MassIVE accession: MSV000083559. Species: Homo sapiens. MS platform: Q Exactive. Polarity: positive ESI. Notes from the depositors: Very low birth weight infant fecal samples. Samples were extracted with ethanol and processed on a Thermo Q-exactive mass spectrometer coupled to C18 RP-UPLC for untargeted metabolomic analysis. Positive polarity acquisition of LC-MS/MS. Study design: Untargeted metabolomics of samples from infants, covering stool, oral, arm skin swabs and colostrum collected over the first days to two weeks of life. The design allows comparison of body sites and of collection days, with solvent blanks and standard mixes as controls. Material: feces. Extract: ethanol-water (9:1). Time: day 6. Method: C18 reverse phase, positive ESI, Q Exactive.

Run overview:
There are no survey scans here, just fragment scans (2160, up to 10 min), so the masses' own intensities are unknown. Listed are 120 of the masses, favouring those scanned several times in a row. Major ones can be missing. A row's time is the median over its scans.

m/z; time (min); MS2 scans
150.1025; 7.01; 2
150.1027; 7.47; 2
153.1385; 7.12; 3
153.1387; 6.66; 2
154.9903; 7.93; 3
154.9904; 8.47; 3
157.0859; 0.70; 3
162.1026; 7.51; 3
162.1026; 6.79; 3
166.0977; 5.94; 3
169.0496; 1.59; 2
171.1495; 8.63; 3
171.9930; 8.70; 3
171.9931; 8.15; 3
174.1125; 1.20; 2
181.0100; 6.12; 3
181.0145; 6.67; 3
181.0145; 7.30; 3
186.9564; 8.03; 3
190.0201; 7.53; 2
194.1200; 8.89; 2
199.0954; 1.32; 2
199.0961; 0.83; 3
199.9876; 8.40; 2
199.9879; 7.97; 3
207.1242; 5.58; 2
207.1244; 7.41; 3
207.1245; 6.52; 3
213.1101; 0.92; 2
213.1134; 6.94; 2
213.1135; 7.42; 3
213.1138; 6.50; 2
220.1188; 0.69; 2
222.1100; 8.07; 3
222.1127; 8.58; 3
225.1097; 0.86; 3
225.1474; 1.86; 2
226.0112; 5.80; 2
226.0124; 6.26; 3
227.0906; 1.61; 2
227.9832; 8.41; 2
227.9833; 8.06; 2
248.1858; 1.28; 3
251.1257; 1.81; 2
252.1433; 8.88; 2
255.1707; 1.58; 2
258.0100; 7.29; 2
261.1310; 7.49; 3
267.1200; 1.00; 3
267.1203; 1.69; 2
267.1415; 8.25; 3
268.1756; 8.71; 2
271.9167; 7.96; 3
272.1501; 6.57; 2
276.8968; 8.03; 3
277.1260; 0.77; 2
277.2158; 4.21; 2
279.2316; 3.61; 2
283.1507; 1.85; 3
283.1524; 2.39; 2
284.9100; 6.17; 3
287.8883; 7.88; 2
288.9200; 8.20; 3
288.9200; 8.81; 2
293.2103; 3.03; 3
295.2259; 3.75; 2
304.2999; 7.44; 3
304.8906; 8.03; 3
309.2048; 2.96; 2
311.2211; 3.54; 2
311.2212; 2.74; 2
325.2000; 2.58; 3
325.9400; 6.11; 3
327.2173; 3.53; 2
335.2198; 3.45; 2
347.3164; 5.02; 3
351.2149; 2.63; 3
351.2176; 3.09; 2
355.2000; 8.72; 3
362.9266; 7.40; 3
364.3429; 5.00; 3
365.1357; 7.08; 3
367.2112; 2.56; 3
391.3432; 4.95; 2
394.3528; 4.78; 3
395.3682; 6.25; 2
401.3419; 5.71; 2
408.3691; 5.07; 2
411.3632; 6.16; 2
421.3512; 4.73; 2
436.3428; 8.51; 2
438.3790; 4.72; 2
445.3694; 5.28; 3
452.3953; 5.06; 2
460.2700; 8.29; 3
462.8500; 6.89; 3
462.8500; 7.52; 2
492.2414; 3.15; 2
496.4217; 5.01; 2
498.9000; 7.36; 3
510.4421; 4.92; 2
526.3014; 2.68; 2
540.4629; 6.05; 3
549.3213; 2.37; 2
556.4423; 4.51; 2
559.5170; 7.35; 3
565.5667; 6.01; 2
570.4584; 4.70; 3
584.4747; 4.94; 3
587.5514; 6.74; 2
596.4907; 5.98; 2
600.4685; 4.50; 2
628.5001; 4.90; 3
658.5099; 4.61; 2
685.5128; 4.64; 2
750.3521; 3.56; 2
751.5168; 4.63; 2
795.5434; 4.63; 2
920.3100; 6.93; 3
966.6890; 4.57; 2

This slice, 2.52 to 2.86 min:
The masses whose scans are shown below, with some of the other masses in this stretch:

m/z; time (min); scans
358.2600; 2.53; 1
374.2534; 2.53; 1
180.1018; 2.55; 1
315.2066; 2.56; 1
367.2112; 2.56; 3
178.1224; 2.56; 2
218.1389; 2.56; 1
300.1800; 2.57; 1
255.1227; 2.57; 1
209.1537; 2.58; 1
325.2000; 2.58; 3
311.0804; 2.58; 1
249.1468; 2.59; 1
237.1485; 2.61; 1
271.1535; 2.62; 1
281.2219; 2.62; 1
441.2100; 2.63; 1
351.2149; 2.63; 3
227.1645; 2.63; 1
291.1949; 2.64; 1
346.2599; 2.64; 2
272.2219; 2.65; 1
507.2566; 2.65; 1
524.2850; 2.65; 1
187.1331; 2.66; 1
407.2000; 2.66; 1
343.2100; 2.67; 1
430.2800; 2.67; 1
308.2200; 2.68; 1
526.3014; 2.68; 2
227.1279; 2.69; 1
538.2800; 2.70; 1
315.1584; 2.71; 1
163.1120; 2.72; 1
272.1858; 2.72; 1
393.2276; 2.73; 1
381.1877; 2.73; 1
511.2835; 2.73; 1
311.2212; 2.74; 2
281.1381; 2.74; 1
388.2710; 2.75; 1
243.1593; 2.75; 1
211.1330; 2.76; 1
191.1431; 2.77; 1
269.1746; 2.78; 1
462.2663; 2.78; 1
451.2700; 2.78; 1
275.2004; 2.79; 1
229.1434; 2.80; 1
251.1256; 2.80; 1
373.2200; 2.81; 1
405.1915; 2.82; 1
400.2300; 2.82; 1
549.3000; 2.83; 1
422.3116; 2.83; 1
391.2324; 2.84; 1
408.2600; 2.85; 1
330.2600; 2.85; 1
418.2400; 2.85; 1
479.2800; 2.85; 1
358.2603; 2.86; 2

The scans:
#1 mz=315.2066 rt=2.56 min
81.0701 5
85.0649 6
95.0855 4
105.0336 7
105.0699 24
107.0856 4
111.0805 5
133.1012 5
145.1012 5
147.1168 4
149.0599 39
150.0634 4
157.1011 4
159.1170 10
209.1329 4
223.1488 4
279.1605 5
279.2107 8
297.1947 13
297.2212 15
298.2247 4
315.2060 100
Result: Best ion formula, uncertain: C19H27N2O2+. Estimated probability 0.57.
Assigned peaks: m/z 81.0701 C6H9+; m/z 85.0649 C5H9O+; m/z 95.0855 C7H11+; m/z 105.0336 C7H5O+; m/z 105.0699 C8H9+; m/z 107.0856 C8H11+; m/z 111.0805 C7H11O+; m/z 133.1012 C10H13+ loss of C9H14N2O2; m/z 145.1012 C11H13+ loss of C8H14N2O2; m/z 147.1168 C11H15+ loss of C8H12N2O2; m/z 149.0599 C9H9O2+ loss of C10H18N2; m/z 157.1011 C12H13+ loss of C7H14N2O2; m/z 159.1170 C12H15+ loss of C7H12N2O2; m/z 209.1329 C16H17+ loss of C3H10N2O2; m/z 223.1488 C17H19+ loss of C2H8N2O2; m/z 279.1605 C19H21NO+•; m/z 297.1947 C19H25N2O+ loss of H2O; m/z 315.2060 C19H27N2O2+ precursor
Candidates for C19H26N2O2 [M+H]+, with the chance of each: CC12CCC3C(CCC4c5nonc5CCC43C)C1CCC2=O, p=0.15; not listed, p=0.85

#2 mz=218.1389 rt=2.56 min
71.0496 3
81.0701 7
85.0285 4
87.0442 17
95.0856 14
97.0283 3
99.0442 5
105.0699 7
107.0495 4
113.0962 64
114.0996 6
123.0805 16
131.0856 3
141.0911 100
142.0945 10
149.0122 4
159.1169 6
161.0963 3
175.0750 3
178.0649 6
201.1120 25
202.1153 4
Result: C10H20NO4+; most likely C10H16O4 as [M+NH4]+. No structure assigned. Estimated probability 0.97.
Assigned peaks: m/z 81.0701 C6H9+ loss of C4H11NO4; m/z 85.0285 C4H5O2+ loss of C6H15NO2; m/z 87.0442 C4H7O2+ loss of C6H13NO2; m/z 95.0856 C7H11+ loss of C3H9NO4; m/z 99.0442 C5H7O2+ loss of C5H13NO2; m/z 105.0699 C8H9+; m/z 107.0495 C7H7O+; m/z 113.0962 C7H13O+ loss of C3H7NO3; m/z 123.0805 C8H11O+; m/z 141.0911 C8H13O2+ loss of C2H7NO2; m/z 201.1120 C10H17O4+ loss of NH3

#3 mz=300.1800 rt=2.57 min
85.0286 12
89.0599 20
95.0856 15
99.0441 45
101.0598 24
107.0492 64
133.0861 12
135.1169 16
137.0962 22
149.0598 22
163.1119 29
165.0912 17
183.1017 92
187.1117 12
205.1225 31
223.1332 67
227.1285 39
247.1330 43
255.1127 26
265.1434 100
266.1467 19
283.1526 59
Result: C15H26NO5+; most likely C15H22O5 as [M+NH4]+. No structure assigned. Estimated probability 0.96.
Assigned peaks: m/z 85.0286 C4H5O2+; m/z 89.0599 C4H9O2+; m/z 95.0856 C7H11+; m/z 99.0441 C5H7O2+; m/z 101.0598 C5H9O2+ loss of C10H17NO3; m/z 107.0492 C7H7O+ loss of C8H19NO4; m/z 133.0861 C6H13O3+ loss of C9H13NO2; m/z 135.1169 C10H15+ loss of C5H11NO5; m/z 137.0962 C9H13O+ loss of C6H13NO4; m/z 149.0598 C9H9O2+; m/z 163.1119 C11H15O+ loss of C4H11NO4; m/z 165.0912 C10H13O2+ loss of C5H13NO3; m/z 183.1017 C10H15O3+ loss of C5H11NO2; m/z 187.1117 C13H15O+; m/z 205.1225 C13H17O2+; m/z 223.1332 C13H19O3+ loss of C2H7NO2; m/z 227.1285 C12H19O4+ loss of C3H7NO; m/z 247.1330 C15H19O3+ loss of 2 H2O + NH3; m/z 265.1434 C15H21O4+ loss of H2O + NH3; m/z 283.1526 C15H23O5+ loss of NH3
Candidates for C15H22O5 [M+NH4]+, with the chance of each: artemisinin, CC1CCC2C(C)C(=O)OC3OC4(C)CCC1C32OO4, p=0.06; 3,4-dimethyl-5-carboxyethyl-2-furanhexanoic acid, Cc1c(CCCCCC(=O)O)oc(CCC(=O)O)c1C, p=0.05; CC1CCC23OOC(C)(O2)C2OC3(C1)C(C)C(=O)C2C, p=0.04; 4,4-bis(2-oxopropyl)nonane-2,5,8-trione, CC(=O)CCC(=O)C(CC(C)=O)(CC(C)=O)CC(C)=O, p=0.04; not listed, p=0.81

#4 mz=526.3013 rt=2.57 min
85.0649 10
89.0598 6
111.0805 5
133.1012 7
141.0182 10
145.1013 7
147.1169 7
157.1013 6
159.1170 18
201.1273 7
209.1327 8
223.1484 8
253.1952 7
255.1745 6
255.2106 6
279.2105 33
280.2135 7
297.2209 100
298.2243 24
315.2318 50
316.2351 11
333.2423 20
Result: C27H44NO9+; most likely C27H40O9 as [M+NH4]+. No structure assigned. Estimated probability 0.99. Class: Steroids and steroid derivatives.
Assigned peaks: m/z 85.0649 C5H9O+; m/z 89.0598 C4H9O2+; m/z 111.0805 C7H11O+; m/z 133.1012 C10H13+; m/z 141.0182 C6H5O4+; m/z 145.1013 C11H13+; m/z 147.1169 C11H15+; m/z 157.1013 C12H13+; m/z 159.1170 C12H15+; m/z 201.1273 C14H17O+; m/z 209.1327 C16H17+; m/z 223.1484 C17H19+; m/z 253.1952 C19H25+; m/z 255.1745 C18H23O+; m/z 255.2106 C19H27+; m/z 279.2105 C21H27+; m/z 297.2209 C21H29O+; m/z 315.2318 C21H31O2+; m/z 333.2423 C21H33O3+ loss of C6H11NO6

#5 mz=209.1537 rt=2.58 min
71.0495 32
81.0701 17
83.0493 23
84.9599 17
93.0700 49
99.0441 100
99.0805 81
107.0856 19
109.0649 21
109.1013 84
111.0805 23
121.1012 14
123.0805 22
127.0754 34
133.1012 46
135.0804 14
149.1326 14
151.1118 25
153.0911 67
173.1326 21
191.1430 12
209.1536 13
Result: The ion is C13H21O2+. Estimated probability 1.00.
Assigned peaks: m/z 71.0495 C4H7O+ loss of C9H14O; m/z 81.0701 C6H9+ loss of C7H12O2; m/z 83.0493 C5H7O+ loss of C8H14O; m/z 93.0700 C7H9+ loss of C6H12O2; m/z 99.0441 C5H7O2+ loss of C8H14; m/z 99.0805 C6H11O+ loss of C7H10O; m/z 107.0856 C8H11+ loss of C5H10O2; m/z 109.0649 C7H9O+ loss of C6H12O; m/z 109.1013 C8H13+ loss of C5H8O2; m/z 111.0805 C7H11O+ loss of C6H10O; m/z 121.1012 C9H13+ loss of C4H8O2; m/z 123.0805 C8H11O+ loss of C5H10O; m/z 127.0754 C7H11O2+ loss of C6H10; m/z 133.1012 C10H13+ loss of C3H8O2; m/z 135.0804 C9H11O+ loss of C4H10O; m/z 149.1326 C11H17+ loss of C2H4O2; m/z 151.1118 C10H15O+ loss of C3H6O; m/z 153.0911 C9H13O2+ loss of C4H8; m/z 173.1326 C13H17+ loss of 2 H2O; m/z 191.1430 C13H19O+ loss of H2O; m/z 209.1536 C13H21O2+ precursor

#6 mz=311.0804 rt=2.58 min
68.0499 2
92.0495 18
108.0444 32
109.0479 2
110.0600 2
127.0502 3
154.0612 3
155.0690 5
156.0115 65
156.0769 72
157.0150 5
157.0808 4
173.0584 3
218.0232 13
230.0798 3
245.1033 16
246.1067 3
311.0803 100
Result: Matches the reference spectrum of Sulfadimethoxine. Formula C12H14N4O4S, ion [M+H]+, structure COc1cc(NS(=O)(=O)c2ccc(N)cc2)nc(OC)n1. Ambiguous: Sulfadoxine (COc1ncnc(NS(=O)(=O)c2ccc(N)cc2)c1OC) fits too. Belongs to Benzene and substituted derivatives.
Assigned peaks: m/z 92.0495 C6H6N+; m/z 108.0444 C6H6NO+; m/z 110.0600 C6H8NO+; m/z 127.0502 C5H7N2O2+ loss of C7H8N2O2S; m/z 154.0612 C6H8N3O2+ loss of C6H7NO2S; m/z 156.0115 C6H6NO2S+ loss of C6H9N3O2; m/z 156.0769 C6H10N3O2+ loss of C6H5NO2S; m/z 218.0232 C6H8N3O4S+ loss of C6H7N; m/z 245.1033 C12H13N4O2+ loss of H2O2S; m/z 311.0803 C12H15N4O4S+ precursor

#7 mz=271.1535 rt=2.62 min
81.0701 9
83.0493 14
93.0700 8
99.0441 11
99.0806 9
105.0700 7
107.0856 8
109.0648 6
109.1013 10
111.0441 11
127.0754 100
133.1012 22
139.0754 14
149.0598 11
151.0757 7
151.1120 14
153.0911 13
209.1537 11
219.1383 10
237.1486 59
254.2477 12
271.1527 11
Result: The ion is C14H23O5+. This ion alone may not settle the call. Estimated probability 0.90.
Assigned peaks: m/z 81.0701 C6H9+ loss of C8H14O5; m/z 83.0493 C5H7O+ loss of C9H16O4; m/z 93.0700 C7H9+ loss of C7H14O5; m/z 99.0441 C5H7O2+ loss of C9H16O3; m/z 99.0806 C6H11O+ loss of C8H12O4; m/z 105.0700 C8H9+ loss of C6H14O5; m/z 107.0856 C8H11+ loss of C6H12O5; m/z 109.0648 C7H9O+ loss of C7H14O4; m/z 109.1013 C8H13+ loss of C6H10O5; m/z 111.0441 C6H7O2+ loss of C8H16O3; m/z 127.0754 C7H11O2+ loss of C7H12O3; m/z 133.1012 C10H13+ loss of C4H10O5; m/z 139.0754 C8H11O2+ loss of C6H12O3; m/z 149.0598 C9H9O2+; m/z 151.0757 C9H11O2+ loss of C5H12O3; m/z 151.1120 C10H15O+ loss of C4H8O4; m/z 153.0911 C9H13O2+ loss of C5H10O3; m/z 209.1537 C13H21O2+ loss of CH2O3; m/z 271.1527 C14H23O5+ precursor

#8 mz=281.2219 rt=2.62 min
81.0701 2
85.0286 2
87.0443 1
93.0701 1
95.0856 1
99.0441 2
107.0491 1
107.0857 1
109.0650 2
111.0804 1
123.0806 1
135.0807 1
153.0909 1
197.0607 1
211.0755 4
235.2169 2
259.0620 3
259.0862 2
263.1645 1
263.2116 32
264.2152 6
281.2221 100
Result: C16H29N2O2+; most likely C16H28N2O2 as [M+H]+. No structure assigned. Estimated probability 0.73.
Assigned peaks: m/z 81.0701 C6H9+; m/z 85.0286 C4H5O2+ loss of C12H24N2; m/z 87.0443 C4H7O2+ loss of C12H22N2; m/z 99.0441 C5H7O2+ loss of C11H22N2; m/z 109.0650 C7H9O+ loss of C9H20N2O; m/z 235.2169 C15H27N2+ loss of CH2O2; m/z 263.2116 C16H27N2O+ loss of H2O; m/z 281.2221 C16H29N2O2+ precursor

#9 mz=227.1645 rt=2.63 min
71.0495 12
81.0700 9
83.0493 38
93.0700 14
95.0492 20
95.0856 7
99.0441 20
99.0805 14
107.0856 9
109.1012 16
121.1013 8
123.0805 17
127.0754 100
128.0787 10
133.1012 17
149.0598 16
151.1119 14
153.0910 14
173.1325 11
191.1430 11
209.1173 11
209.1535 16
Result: C13H23O3+; most likely C13H22O3 as [M+H]+. No structure assigned. Estimated probability 0.97.
Assigned peaks: m/z 71.0495 C4H7O+ loss of C9H16O2; m/z 81.0700 C6H9+ loss of C7H14O3; m/z 83.0493 C5H7O+ loss of C8H16O2; m/z 93.0700 C7H9+ loss of C6H14O3; m/z 95.0492 C6H7O+ loss of C7H16O2; m/z 95.0856 C7H11+ loss of C6H12O3; m/z 99.0441 C5H7O2+ loss of C8H16O; m/z 99.0805 C6H11O+ loss of C7H12O2; m/z 107.0856 C8H11+ loss of C5H12O3; m/z 109.1012 C8H13+ loss of C5H10O3; m/z 121.1013 C9H13+ loss of C4H10O3; m/z 123.0805 C8H11O+ loss of C5H12O2; m/z 127.0754 C7H11O2+ loss of C6H12O; m/z 133.1012 C10H13+; m/z 151.1119 C10H15O+ loss of C3H8O2; m/z 153.0910 C9H13O2+ loss of C4H10O; m/z 173.1325 C13H17+ loss of 3 H2O; m/z 191.1430 C13H19O+ loss of 2 H2O; m/z 209.1535 C13H21O2+ loss of H2O

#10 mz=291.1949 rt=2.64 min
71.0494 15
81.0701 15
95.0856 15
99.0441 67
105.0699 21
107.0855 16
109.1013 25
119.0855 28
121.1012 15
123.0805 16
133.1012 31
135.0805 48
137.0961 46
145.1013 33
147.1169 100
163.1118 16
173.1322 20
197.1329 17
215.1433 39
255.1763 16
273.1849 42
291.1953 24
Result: The ion is C18H27O3+. Estimated probability 1.00.
Assigned peaks: m/z 71.0494 C4H7O+; m/z 81.0701 C6H9+; m/z 95.0856 C7H11+ loss of C11H16O3; m/z 99.0441 C5H7O2+ loss of C13H20O; m/z 105.0699 C8H9+ loss of C10H18O3; m/z 107.0855 C8H11+ loss of C10H16O3; m/z 109.1013 C8H13+ loss of C10H14O3; m/z 119.0855 C9H11+ loss of C9H16O3; m/z 121.1012 C9H13+ loss of C9H14O3; m/z 123.0805 C8H11O+ loss of C10H16O2; m/z 133.1012 C10H13+ loss of C8H14O3; m/z 135.0805 C9H11O+ loss of C9H16O2; m/z 137.0961 C9H13O+ loss of C9H14O2; m/z 145.1013 C11H13+ loss of C7H14O3; m/z 147.1169 C11H15+ loss of C7H12O3; m/z 163.1118 C11H15O+ loss of C7H12O2; m/z 173.1322 C13H17+ loss of C5H10O3; m/z 197.1329 C15H17+; m/z 215.1433 C15H19O+ loss of C3H8O2; m/z 273.1849 C18H25O2+ loss of H2O; m/z 291.1953 C18H27O3+ precursor

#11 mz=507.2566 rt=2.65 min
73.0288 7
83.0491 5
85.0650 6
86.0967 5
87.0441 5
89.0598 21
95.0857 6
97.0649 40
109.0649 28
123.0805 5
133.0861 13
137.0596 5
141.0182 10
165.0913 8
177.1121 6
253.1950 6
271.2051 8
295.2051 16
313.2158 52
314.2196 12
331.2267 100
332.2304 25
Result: C27H39O9+; most likely C27H38O9 as [M+H]+. No structure assigned. Estimated probability 0.94. Class: Steroids and steroid derivatives.
Assigned peaks: m/z 73.0288 C3H5O2+; m/z 83.0491 C5H7O+; m/z 85.0650 C5H9O+; m/z 87.0441 C4H7O2+; m/z 89.0598 C4H9O2+; m/z 95.0857 C7H11+; m/z 97.0649 C6H9O+; m/z 109.0649 C7H9O+; m/z 123.0805 C8H11O+; m/z 133.0861 C6H13O3+; m/z 137.0596 C8H9O2+; m/z 141.0182 C6H5O4+; m/z 165.0913 C10H13O2+; m/z 177.1121 C8H17O4+; m/z 253.1950 C19H25+; m/z 271.2051 C19H27O+; m/z 295.2051 C21H27O+; m/z 313.2158 C21H29O2+ loss of C6H10O7; m/z 331.2267 C21H31O3+ loss of C6H8O6
Candidates for C27H38O9 [M+H]+, with the chance of each: 11-Hydroxyprogesterone 11-glucuronide, CC(=O)C1CCC2C3CCC4=CC(=O)CCC4(C)C3C(OC3OC(C(=O)O)C(O)C(O)C3O)CC12C, p=0.26; not listed, p=0.74

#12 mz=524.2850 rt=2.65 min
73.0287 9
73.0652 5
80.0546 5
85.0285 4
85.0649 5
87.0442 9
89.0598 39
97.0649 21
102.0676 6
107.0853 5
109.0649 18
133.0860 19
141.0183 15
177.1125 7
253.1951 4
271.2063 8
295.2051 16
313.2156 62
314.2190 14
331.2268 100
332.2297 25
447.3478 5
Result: Comes out with scan 11, and the two masses fit one molecule, C27H38O9, as [M+H]+ there and [M+NH4]+ here. That would make the ion C27H42NO9+.
Assigned peaks: m/z 73.0287 C3H5O2+; m/z 73.0652 C4H9O+; m/z 85.0285 C4H5O2+; m/z 85.0649 C5H9O+; m/z 87.0442 C4H7O2+; m/z 89.0598 C4H9O2+; m/z 97.0649 C6H9O+; m/z 107.0853 C8H11+; m/z 109.0649 C7H9O+; m/z 133.0860 C6H13O3+; m/z 141.0183 C6H5O4+; m/z 177.1125 C8H17O4+; m/z 253.1951 C19H25+; m/z 271.2063 C19H27O+; m/z 295.2051 C21H27O+; m/z 313.2156 C21H29O2+; m/z 331.2268 C21H31O3+ loss of C6H11NO6
Candidates for C27H38O9 [M+NH4]+, with the chance of each: 11-Hydroxyprogesterone 11-glucuronide, CC(=O)C1CCC2C3CCC4=CC(=O)CCC4(C)C3C(OC3OC(C(=O)O)C(O)C(O)C3O)CC12C, p=0.43; not listed, p=0.57

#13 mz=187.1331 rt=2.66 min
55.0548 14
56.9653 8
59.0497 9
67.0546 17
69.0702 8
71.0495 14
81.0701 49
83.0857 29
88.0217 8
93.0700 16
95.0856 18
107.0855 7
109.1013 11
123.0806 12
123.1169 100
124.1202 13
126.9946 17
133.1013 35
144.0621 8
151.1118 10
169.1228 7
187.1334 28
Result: C10H19O3+; most likely C10H18O3 as [M+H]+. No structure assigned. Estimated probability 0.96.
Assigned peaks: m/z 55.0548 C4H7+ loss of C6H12O3; m/z 59.0497 C3H7O+ loss of C7H12O2; m/z 67.0546 C5H7+ loss of C5H12O3; m/z 69.0702 C5H9+ loss of C5H10O3; m/z 71.0495 C4H7O+ loss of C6H12O2; m/z 81.0701 C6H9+ loss of C4H10O3; m/z 83.0857 C6H11+ loss of C4H8O3; m/z 93.0700 C7H9+; m/z 95.0856 C7H11+ loss of C3H8O3; m/z 107.0855 C8H11+; m/z 109.1013 C8H13+ loss of C2H6O3; m/z 123.0806 C8H11O+; m/z 123.1169 C9H15+ loss of CH2O2 + H2O; m/z 133.1013 C10H13+ loss of 3 H2O; m/z 151.1118 C10H15O+ loss of 2 H2O; m/z 169.1228 C10H17O2+ loss of H2O; m/z 187.1334 C10H19O3+ precursor

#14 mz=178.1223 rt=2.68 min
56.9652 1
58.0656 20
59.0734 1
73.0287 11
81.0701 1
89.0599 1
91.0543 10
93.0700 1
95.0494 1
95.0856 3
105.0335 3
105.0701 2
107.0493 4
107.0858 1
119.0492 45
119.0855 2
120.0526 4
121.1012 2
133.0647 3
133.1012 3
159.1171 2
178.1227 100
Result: The ion is C11H16NO+. Estimated probability 1.00.
Assigned peaks: m/z 58.0656 C3H8N+ loss of C8H8O; m/z 91.0543 C7H7+ loss of C4H9NO; m/z 95.0856 C7H11+ loss of C4H5NO; m/z 105.0335 C7H5O+ loss of C4H11N; m/z 107.0493 C7H7O+ loss of C4H9N; m/z 119.0492 C8H7O+ loss of C3H9N; m/z 119.0855 C9H11+ loss of C2H5NO; m/z 133.0647 C9H9O+ loss of C2H7N; m/z 133.1012 C10H13+ loss of CH3NO; m/z 178.1227 C11H16NO+ precursor
Candidates for C11H16NO [M]+, with the chance of each: (2-formylphenyl)methyl-trimethylazanium, C[N+](C)(C)Cc1ccccc1C=O, p=0.16; trimethyl(phenacyl)azanium, C[N+](C)(C)CC(=O)c1ccccc1, p=0.09; (3-formylphenyl)methyl-trimethylazanium, C[N+](C)(C)Cc1cccc(C=O)c1, p=0.06; not listed, p=0.69

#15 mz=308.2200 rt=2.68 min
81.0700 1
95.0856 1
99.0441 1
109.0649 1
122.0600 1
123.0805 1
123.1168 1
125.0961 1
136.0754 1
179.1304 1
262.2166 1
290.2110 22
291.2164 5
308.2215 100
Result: C18H30NO3+; most likely C18H29NO3 as [M+H]+. No structure assigned. Estimated probability 0.98.
Assigned peaks: m/z 262.2166 C17H28NO+ loss of CH2O2; m/z 290.2110 C18H28NO2+ loss of H2O; m/z 308.2215 C18H30NO3+ precursor
Candidates for C18H29NO3 [M+H]+, with the chance of each: 1-hydroxy-12-(5-hydroxy-6-methylpyridin-2-yl)dodecan-6-one, Cc1nc(CCCCCCC(=O)CCCCCO)ccc1O, p=0.06; 12-(4-hydroxyanilino)dodecanoic acid, O=C(O)CCCCCCCCCCCNc1ccc(O)cc1, p=0.04; O=C(O)CC1(CN2CC3(CCCCC3)CC2=O)CCCCC1, p=0.03; not listed, p=0.87

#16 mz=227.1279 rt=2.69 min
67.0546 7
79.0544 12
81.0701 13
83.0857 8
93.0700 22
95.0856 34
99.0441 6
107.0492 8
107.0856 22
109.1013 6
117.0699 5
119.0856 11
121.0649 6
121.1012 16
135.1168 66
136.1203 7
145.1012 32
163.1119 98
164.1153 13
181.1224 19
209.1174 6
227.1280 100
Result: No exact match. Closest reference: Dodecanedioic acid, O=C(O)CCCCCCCCCCC(=O)O ([M+H]+ 231.1591), shifted by -4.0313 (-H4). Ion C12H19O4+, neutral C12H18O4. Treat the relationship as a lead only.
Assigned peaks: m/z 67.0546 C5H7+ loss of C7H12O4; m/z 79.0544 C6H7+ loss of C6H12O4; m/z 81.0701 C6H9+ loss of C6H10O4; m/z 83.0857 C6H11+ loss of C6H8O4; m/z 93.0700 C7H9+ loss of C5H10O4; m/z 95.0856 C7H11+ loss of C5H8O4; m/z 107.0492 C7H7O+ loss of C5H12O3; m/z 107.0856 C8H11+ loss of C4H8O4; m/z 109.1013 C8H13+ loss of C4H6O4; m/z 117.0699 C9H9+; m/z 119.0856 C9H11+ loss of C3H8O4; m/z 121.0649 C8H9O+ loss of C4H10O3; m/z 121.1012 C9H13+ loss of C3H6O4; m/z 135.1168 C10H15+ loss of C2H4O4; m/z 145.1012 C11H13+; m/z 163.1119 C11H15O+ loss of CH2O2 + H2O; m/z 181.1224 C11H17O2+ loss of CH2O2; m/z 209.1174 C12H17O3+ loss of H2O; m/z 227.1280 C12H19O4+ precursor

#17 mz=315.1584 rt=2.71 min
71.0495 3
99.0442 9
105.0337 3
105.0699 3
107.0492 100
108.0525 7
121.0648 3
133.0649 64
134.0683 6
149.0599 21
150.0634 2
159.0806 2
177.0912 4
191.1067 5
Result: Formula C19H22O4, ion [M+H]+. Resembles Platyphyllonol (O=C(CCc1ccc(O)cc1)CC(O)CCc1ccc(O)cc1) but not peak for peak; possibly an isomer. Class: Diarylheptanoids.
Assigned peaks: m/z 105.0699 C8H9+; m/z 107.0492 C7H7O+; m/z 121.0648 C8H9O+ loss of C11H14O3; m/z 133.0649 C9H9O+ loss of C10H14O3; m/z 159.0806 C11H11O+ loss of C8H12O3

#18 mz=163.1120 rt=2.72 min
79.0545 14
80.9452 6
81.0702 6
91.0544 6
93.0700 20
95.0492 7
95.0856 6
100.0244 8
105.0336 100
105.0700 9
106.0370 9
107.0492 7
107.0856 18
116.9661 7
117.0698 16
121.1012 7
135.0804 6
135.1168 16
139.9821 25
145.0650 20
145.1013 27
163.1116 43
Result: The ion is C11H15O+. Estimated probability 1.00.
Assigned peaks: m/z 79.0545 C6H7+ loss of C5H8O; m/z 81.0702 C6H9+ loss of C5H6O; m/z 91.0544 C7H7+ loss of C4H8O; m/z 93.0700 C7H9+ loss of C4H6O; m/z 95.0492 C6H7O+ loss of C5H8; m/z 95.0856 C7H11+ loss of C4H4O; m/z 105.0336 C7H5O+ loss of C4H10; m/z 105.0700 C8H9+ loss of C3H6O; m/z 107.0492 C7H7O+ loss of C4H8; m/z 107.0856 C8H11+ loss of C3H4O; m/z 117.0698 C9H9+ loss of C2H6O; m/z 121.1012 C9H13+ loss of C2H2O; m/z 135.0804 C9H11O+ loss of C2H4; m/z 135.1168 C10H15+ loss of CO; m/z 145.1013 C11H13+ loss of H2O; m/z 163.1116 C11H15O+ precursor

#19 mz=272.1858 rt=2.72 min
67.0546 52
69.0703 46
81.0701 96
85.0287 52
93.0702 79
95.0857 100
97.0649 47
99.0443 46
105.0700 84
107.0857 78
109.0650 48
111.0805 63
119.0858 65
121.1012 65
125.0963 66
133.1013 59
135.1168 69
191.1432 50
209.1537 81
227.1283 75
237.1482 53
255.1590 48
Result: The ion is C14H26NO4+. Estimated probability 0.99.
Assigned peaks: m/z 67.0546 C5H7+; m/z 69.0703 C5H9+; m/z 81.0701 C6H9+ loss of C8H17NO4; m/z 85.0287 C4H5O2+ loss of C10H21NO2; m/z 93.0702 C7H9+ loss of C7H17NO4; m/z 95.0857 C7H11+ loss of C7H15NO4; m/z 97.0649 C6H9O+ loss of C8H17NO3; m/z 99.0443 C5H7O2+ loss of C9H19NO2; m/z 105.0700 C8H9+; m/z 107.0857 C8H11+ loss of C6H15NO4; m/z 109.0650 C7H9O+ loss of C7H17NO3; m/z 111.0805 C7H11O+ loss of C7H15NO3; m/z 119.0858 C9H11+; m/z 121.1012 C9H13+ loss of C5H13NO4; m/z 125.0963 C8H13O+ loss of C6H13NO3; m/z 133.1013 C10H13+; m/z 135.1168 C10H15+ loss of C4H11NO4; m/z 191.1432 C13H19O+; m/z 209.1537 C13H21O2+ loss of CH5NO2; m/z 227.1283 C12H19O4+ loss of C2H7N; m/z 237.1482 C14H21O3+ loss of H2O + NH3; m/z 255.1590 C14H23O4+ loss of NH3

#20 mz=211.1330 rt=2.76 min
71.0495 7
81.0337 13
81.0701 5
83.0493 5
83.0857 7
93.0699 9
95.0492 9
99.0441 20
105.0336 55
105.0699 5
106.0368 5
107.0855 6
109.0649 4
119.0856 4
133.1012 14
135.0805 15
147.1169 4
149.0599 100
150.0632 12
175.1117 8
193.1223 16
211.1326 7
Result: The ion is C12H19O3+. Estimated probability 1.00.
Assigned peaks: m/z 71.0495 C4H7O+ loss of C8H12O2; m/z 81.0337 C5H5O+ loss of C7H14O2; m/z 81.0701 C6H9+ loss of C6H10O3; m/z 83.0493 C5H7O+ loss of C7H12O2; m/z 83.0857 C6H11+ loss of C6H8O3; m/z 93.0699 C7H9+ loss of C5H10O3; m/z 95.0492 C6H7O+ loss of C6H12O2; m/z 99.0441 C5H7O2+ loss of C7H12O; m/z 105.0336 C7H5O+; m/z 105.0699 C8H9+ loss of C4H10O3; m/z 107.0855 C8H11+ loss of C4H8O3; m/z 109.0649 C7H9O+ loss of C5H10O2; m/z 119.0856 C9H11+ loss of C3H8O3; m/z 133.1012 C10H13+ loss of C2H6O3; m/z 135.0805 C9H11O+ loss of C3H8O2; m/z 149.0599 C9H9O2+; m/z 175.1117 C12H15O+ loss of 2 H2O; m/z 193.1223 C12H17O2+ loss of H2O; m/z 211.1326 C12H19O3+ precursor

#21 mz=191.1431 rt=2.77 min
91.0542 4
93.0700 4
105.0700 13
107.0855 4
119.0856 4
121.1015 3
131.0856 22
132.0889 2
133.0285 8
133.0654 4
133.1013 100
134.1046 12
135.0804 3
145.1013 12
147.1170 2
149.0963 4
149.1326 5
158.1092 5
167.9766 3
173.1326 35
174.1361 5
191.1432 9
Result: The ion is C13H19O+. Estimated probability 1.00.
Assigned peaks: m/z 105.0700 C8H9+ loss of C5H10O; m/z 119.0856 C9H11+ loss of C4H8O; m/z 131.0856 C10H11+ loss of C3H8O; m/z 133.1013 C10H13+ loss of C3H6O; m/z 145.1013 C11H13+ loss of C2H6O; m/z 149.1326 C11H17+ loss of C2H2O; m/z 173.1326 C13H17+ loss of H2O; m/z 191.1432 C13H19O+ precursor

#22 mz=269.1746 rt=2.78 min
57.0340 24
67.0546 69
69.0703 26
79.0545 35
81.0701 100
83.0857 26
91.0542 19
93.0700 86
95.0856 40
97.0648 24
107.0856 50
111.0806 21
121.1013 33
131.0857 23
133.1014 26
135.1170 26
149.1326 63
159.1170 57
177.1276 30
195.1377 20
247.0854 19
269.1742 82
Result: The ion is C15H25O4+. Estimated probability 1.00.
Assigned peaks: m/z 57.0340 C3H5O+; m/z 67.0546 C5H7+; m/z 69.0703 C5H9+; m/z 79.0545 C6H7+ loss of C9H18O4; m/z 81.0701 C6H9+ loss of C9H16O4; m/z 83.0857 C6H11+ loss of C9H14O4; m/z 91.0542 C7H7+ loss of C8H18O4; m/z 93.0700 C7H9+ loss of C8H16O4; m/z 95.0856 C7H11+ loss of C8H14O4; m/z 97.0648 C6H9O+ loss of C9H16O3; m/z 107.0856 C8H11+ loss of C7H14O4; m/z 111.0806 C7H11O+ loss of C8H14O3; m/z 121.1013 C9H13+ loss of C6H12O4; m/z 131.0857 C10H11+; m/z 133.1014 C10H13+ loss of C5H12O4; m/z 135.1170 C10H15+ loss of C5H10O4; m/z 149.1326 C11H17+ loss of C4H8O4; m/z 159.1170 C12H15+; m/z 177.1276 C12H17O+ loss of C3H8O3; m/z 195.1377 C12H19O2+ loss of C3H6O2; m/z 269.1742 C15H25O4+ precursor

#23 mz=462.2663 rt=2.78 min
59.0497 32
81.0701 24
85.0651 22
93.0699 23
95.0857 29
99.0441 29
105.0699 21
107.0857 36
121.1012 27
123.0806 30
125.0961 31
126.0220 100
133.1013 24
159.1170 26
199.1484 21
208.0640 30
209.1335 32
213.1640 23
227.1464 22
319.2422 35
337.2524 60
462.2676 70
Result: Best ion formula, uncertain: C26H40NO4S+. Estimated probability 0.64.
Assigned peaks: m/z 59.0497 C3H7O+; m/z 81.0701 C6H9+; m/z 85.0651 C5H9O+; m/z 93.0699 C7H9+; m/z 95.0857 C7H11+; m/z 99.0441 C5H7O2+; m/z 105.0699 C8H9+; m/z 107.0857 C8H11+; m/z 121.1012 C9H13+; m/z 123.0806 C8H11O+; m/z 125.0961 C8H13O+; m/z 126.0220 C2H8NO3S+; m/z 133.1013 C10H13+; m/z 159.1170 C12H15+; m/z 199.1484 C15H19+; m/z 208.0640 C7H14NO4S+; m/z 209.1335 C16H17+; m/z 213.1640 C16H21+; m/z 227.1464 C13H23OS+; m/z 319.2422 C24H31+; m/z 337.2524 C24H33O+ loss of C2H7NO3S; m/z 462.2676 C26H40NO4S+ precursor

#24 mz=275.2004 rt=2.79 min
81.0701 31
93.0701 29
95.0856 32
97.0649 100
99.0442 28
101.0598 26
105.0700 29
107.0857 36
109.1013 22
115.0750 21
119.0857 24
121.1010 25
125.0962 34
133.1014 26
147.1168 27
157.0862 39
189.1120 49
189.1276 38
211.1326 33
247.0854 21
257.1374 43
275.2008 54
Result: The ion is C18H27O2+. Estimated probability 1.00.
Assigned peaks: m/z 81.0701 C6H9+ loss of C12H18O2; m/z 93.0701 C7H9+ loss of C11H18O2; m/z 95.0856 C7H11+ loss of C11H16O2; m/z 97.0649 C6H9O+ loss of C12H18O; m/z 99.0442 C5H7O2+ loss of C13H20; m/z 101.0598 C5H9O2+ loss of C13H18; m/z 105.0700 C8H9+ loss of C10H18O2; m/z 107.0857 C8H11+ loss of C10H16O2; m/z 109.1013 C8H13+ loss of C10H14O2; m/z 115.0750 C6H11O2+ loss of C12H16; m/z 119.0857 C9H11+ loss of C9H16O2; m/z 121.1010 C9H13+ loss of C9H14O2; m/z 125.0962 C8H13O+ loss of C10H14O; m/z 133.1014 C10H13+ loss of C8H14O2; m/z 147.1168 C11H15+ loss of C7H12O2; m/z 189.1276 C13H17O+ loss of C5H10O; m/z 275.2008 C18H27O2+ precursor
Candidates for C18H26O2 [M+H]+, with the chance of each: CC(=O)C=CC=C(C)C=CC12OC1(C)CCCC2(C)C, p=0.09; CC(=O)C=CC=C(C)C=CC1=C(C)C(O)CCC1(C)C, p=0.03; not listed, p=0.88

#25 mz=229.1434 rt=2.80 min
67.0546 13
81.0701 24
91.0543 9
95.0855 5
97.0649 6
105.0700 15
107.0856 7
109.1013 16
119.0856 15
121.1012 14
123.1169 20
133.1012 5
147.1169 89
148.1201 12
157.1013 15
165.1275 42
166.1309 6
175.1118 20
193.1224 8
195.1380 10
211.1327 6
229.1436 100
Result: Level 3: C12H20O4 | [M+H]+ | FA 12:2;O2 or isomer. Only the carbons, unsaturation and extra oxygens of the chain are known. Compound class: fatty acid.
Assigned peaks: m/z 67.0546 C5H7+ loss of C7H14O4; m/z 81.0701 C6H9+ loss of C6H12O4; m/z 91.0543 C7H7+; m/z 95.0855 C7H11+ loss of C5H10O4; m/z 97.0649 C6H9O+ loss of C6H12O3; m/z 105.0700 C8H9+; m/z 107.0856 C8H11+ loss of C4H10O4; m/z 109.1013 C8H13+ loss of C4H8O4; m/z 119.0856 C9H11+; m/z 121.1012 C9H13+ loss of C3H8O4; m/z 123.1169 C9H15+ loss of C3H6O4; m/z 133.1012 C10H13+; m/z 147.1169 C11H15+; m/z 157.1013 C12H13+; m/z 165.1275 C11H17O+ loss of CH2O2 + H2O; m/z 175.1118 C12H15O+ loss of 3 H2O; m/z 193.1224 C12H17O2+ loss of 2 H2O; m/z 229.1436 C12H21O4+ precursor

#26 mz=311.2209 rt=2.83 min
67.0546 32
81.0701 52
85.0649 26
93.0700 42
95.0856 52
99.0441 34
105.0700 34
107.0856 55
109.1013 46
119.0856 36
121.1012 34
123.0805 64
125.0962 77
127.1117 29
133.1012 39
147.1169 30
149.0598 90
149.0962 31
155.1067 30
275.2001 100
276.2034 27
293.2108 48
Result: The ion is C18H31O4+. Estimated probability 0.99.
Assigned peaks: m/z 67.0546 C5H7+; m/z 81.0701 C6H9+; m/z 85.0649 C5H9O+; m/z 93.0700 C7H9+; m/z 95.0856 C7H11+; m/z 99.0441 C5H7O2+; m/z 105.0700 C8H9+; m/z 107.0856 C8H11+; m/z 109.1013 C8H13+; m/z 119.0856 C9H11+ loss of C9H20O4; m/z 121.1012 C9H13+ loss of C9H18O4; m/z 123.0805 C8H11O+ loss of C10H20O3; m/z 125.0962 C8H13O+ loss of C10H18O3; m/z 127.1117 C8H15O+ loss of C10H16O3; m/z 133.1012 C10H13+ loss of C8H18O4; m/z 147.1169 C11H15+ loss of C7H16O4; m/z 149.0598 C9H9O2+; m/z 149.0962 C10H13O+ loss of C8H18O3; m/z 155.1067 C9H15O2+ loss of C9H16O2; m/z 275.2001 C18H27O2+ loss of 2 H2O; m/z 293.2108 C18H29O3+ loss of H2O

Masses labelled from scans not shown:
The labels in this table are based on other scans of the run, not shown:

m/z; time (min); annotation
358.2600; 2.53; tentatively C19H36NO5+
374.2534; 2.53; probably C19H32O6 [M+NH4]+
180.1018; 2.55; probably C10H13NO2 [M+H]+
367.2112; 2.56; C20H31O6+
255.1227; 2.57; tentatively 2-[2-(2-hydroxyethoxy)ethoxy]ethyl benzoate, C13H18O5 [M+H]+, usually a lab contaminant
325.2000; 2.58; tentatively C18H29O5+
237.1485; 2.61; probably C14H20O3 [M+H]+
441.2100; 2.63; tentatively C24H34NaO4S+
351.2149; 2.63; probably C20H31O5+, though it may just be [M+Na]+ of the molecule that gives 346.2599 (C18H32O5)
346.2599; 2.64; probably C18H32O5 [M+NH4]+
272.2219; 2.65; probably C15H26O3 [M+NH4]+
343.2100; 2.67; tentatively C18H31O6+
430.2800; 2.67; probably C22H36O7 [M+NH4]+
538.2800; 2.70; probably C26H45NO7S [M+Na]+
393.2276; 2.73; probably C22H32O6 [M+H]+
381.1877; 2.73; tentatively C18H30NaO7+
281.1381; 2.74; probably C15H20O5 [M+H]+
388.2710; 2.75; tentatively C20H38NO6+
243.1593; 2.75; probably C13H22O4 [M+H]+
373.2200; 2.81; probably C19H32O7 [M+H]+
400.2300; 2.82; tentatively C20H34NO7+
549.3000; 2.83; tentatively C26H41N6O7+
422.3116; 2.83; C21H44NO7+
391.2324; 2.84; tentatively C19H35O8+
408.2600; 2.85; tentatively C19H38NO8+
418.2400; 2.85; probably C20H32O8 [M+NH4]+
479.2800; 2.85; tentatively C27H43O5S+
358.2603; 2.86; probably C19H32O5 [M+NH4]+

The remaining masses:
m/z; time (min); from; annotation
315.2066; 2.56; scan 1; tentatively C19H27N2O2+
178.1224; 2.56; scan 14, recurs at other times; C11H16NO+ (perhaps background, or a peak's tail)
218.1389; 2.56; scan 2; probably C10H16O4 [M+NH4]+
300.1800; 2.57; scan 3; probably C15H22O5 [M+NH4]+
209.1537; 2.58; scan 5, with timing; probably [M+H-H2O]+ of the molecule that gives 227.1645 (C13H22O3)
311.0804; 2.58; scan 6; putatively Sulfadimethoxine or an isomer, C12H14N4O4S [M+H]+, often an added standard
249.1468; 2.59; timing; probably [M+Na]+ of the molecule that gives 227.1645 (C13H22O3)
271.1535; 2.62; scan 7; probably C14H23O5+
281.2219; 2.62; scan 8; probably C16H28N2O2 [M+H]+
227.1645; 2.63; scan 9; probably C13H22O3 [M+H]+
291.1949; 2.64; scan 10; C18H27O3+
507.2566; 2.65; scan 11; probably C27H38O9 [M+H]+
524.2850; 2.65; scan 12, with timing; probably [M+NH4]+ of the molecule that gives 507.2566 (C27H38O9)
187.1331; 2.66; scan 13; probably C10H18O3 [M+H]+
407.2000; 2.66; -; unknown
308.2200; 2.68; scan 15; probably C18H29NO3 [M+H]+
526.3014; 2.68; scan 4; probably C27H40O9 [M+NH4]+
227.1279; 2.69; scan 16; probably C12H18O4 [M+H]+
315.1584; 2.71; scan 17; tentatively Platyphyllonol or an isomer, C19H22O4 [M+H]+
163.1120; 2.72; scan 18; C11H15O+
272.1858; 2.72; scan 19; C14H26NO4+
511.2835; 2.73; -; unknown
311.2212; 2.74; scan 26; C18H31O4+
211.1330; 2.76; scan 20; C12H19O3+
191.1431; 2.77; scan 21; C13H19O+
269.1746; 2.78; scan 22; C15H25O4+
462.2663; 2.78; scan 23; tentatively C26H40NO4S+
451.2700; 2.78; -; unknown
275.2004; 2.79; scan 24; C18H27O2+
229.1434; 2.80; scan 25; tentatively FA 12:2;O2 or an isomer, C12H20O4 [M+H]+
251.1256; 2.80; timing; probably [M+Na]+ of the molecule that gives 229.1434 (tentatively FA 12:2;O2 or an isomer)
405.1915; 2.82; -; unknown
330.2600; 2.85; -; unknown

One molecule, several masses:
- At 2.63 min, 3 masses probably come from one molecule, C13H22O3: 227.1645 [M+H]+, 249.1468 [M+Na]+ and 209.1537 [M+H-H2O]+.
- At 2.65 min, 2 masses probably come from one molecule, C27H38O9: 507.2566 [M+H]+ and 524.2850 [M+NH4]+.
- At 2.80 min, 2 masses probably come from one molecule, tentatively FA 12:2;O2 or an isomer (C12H20O4): 229.1434 [M+H]+ and 251.1256 [M+Na]+.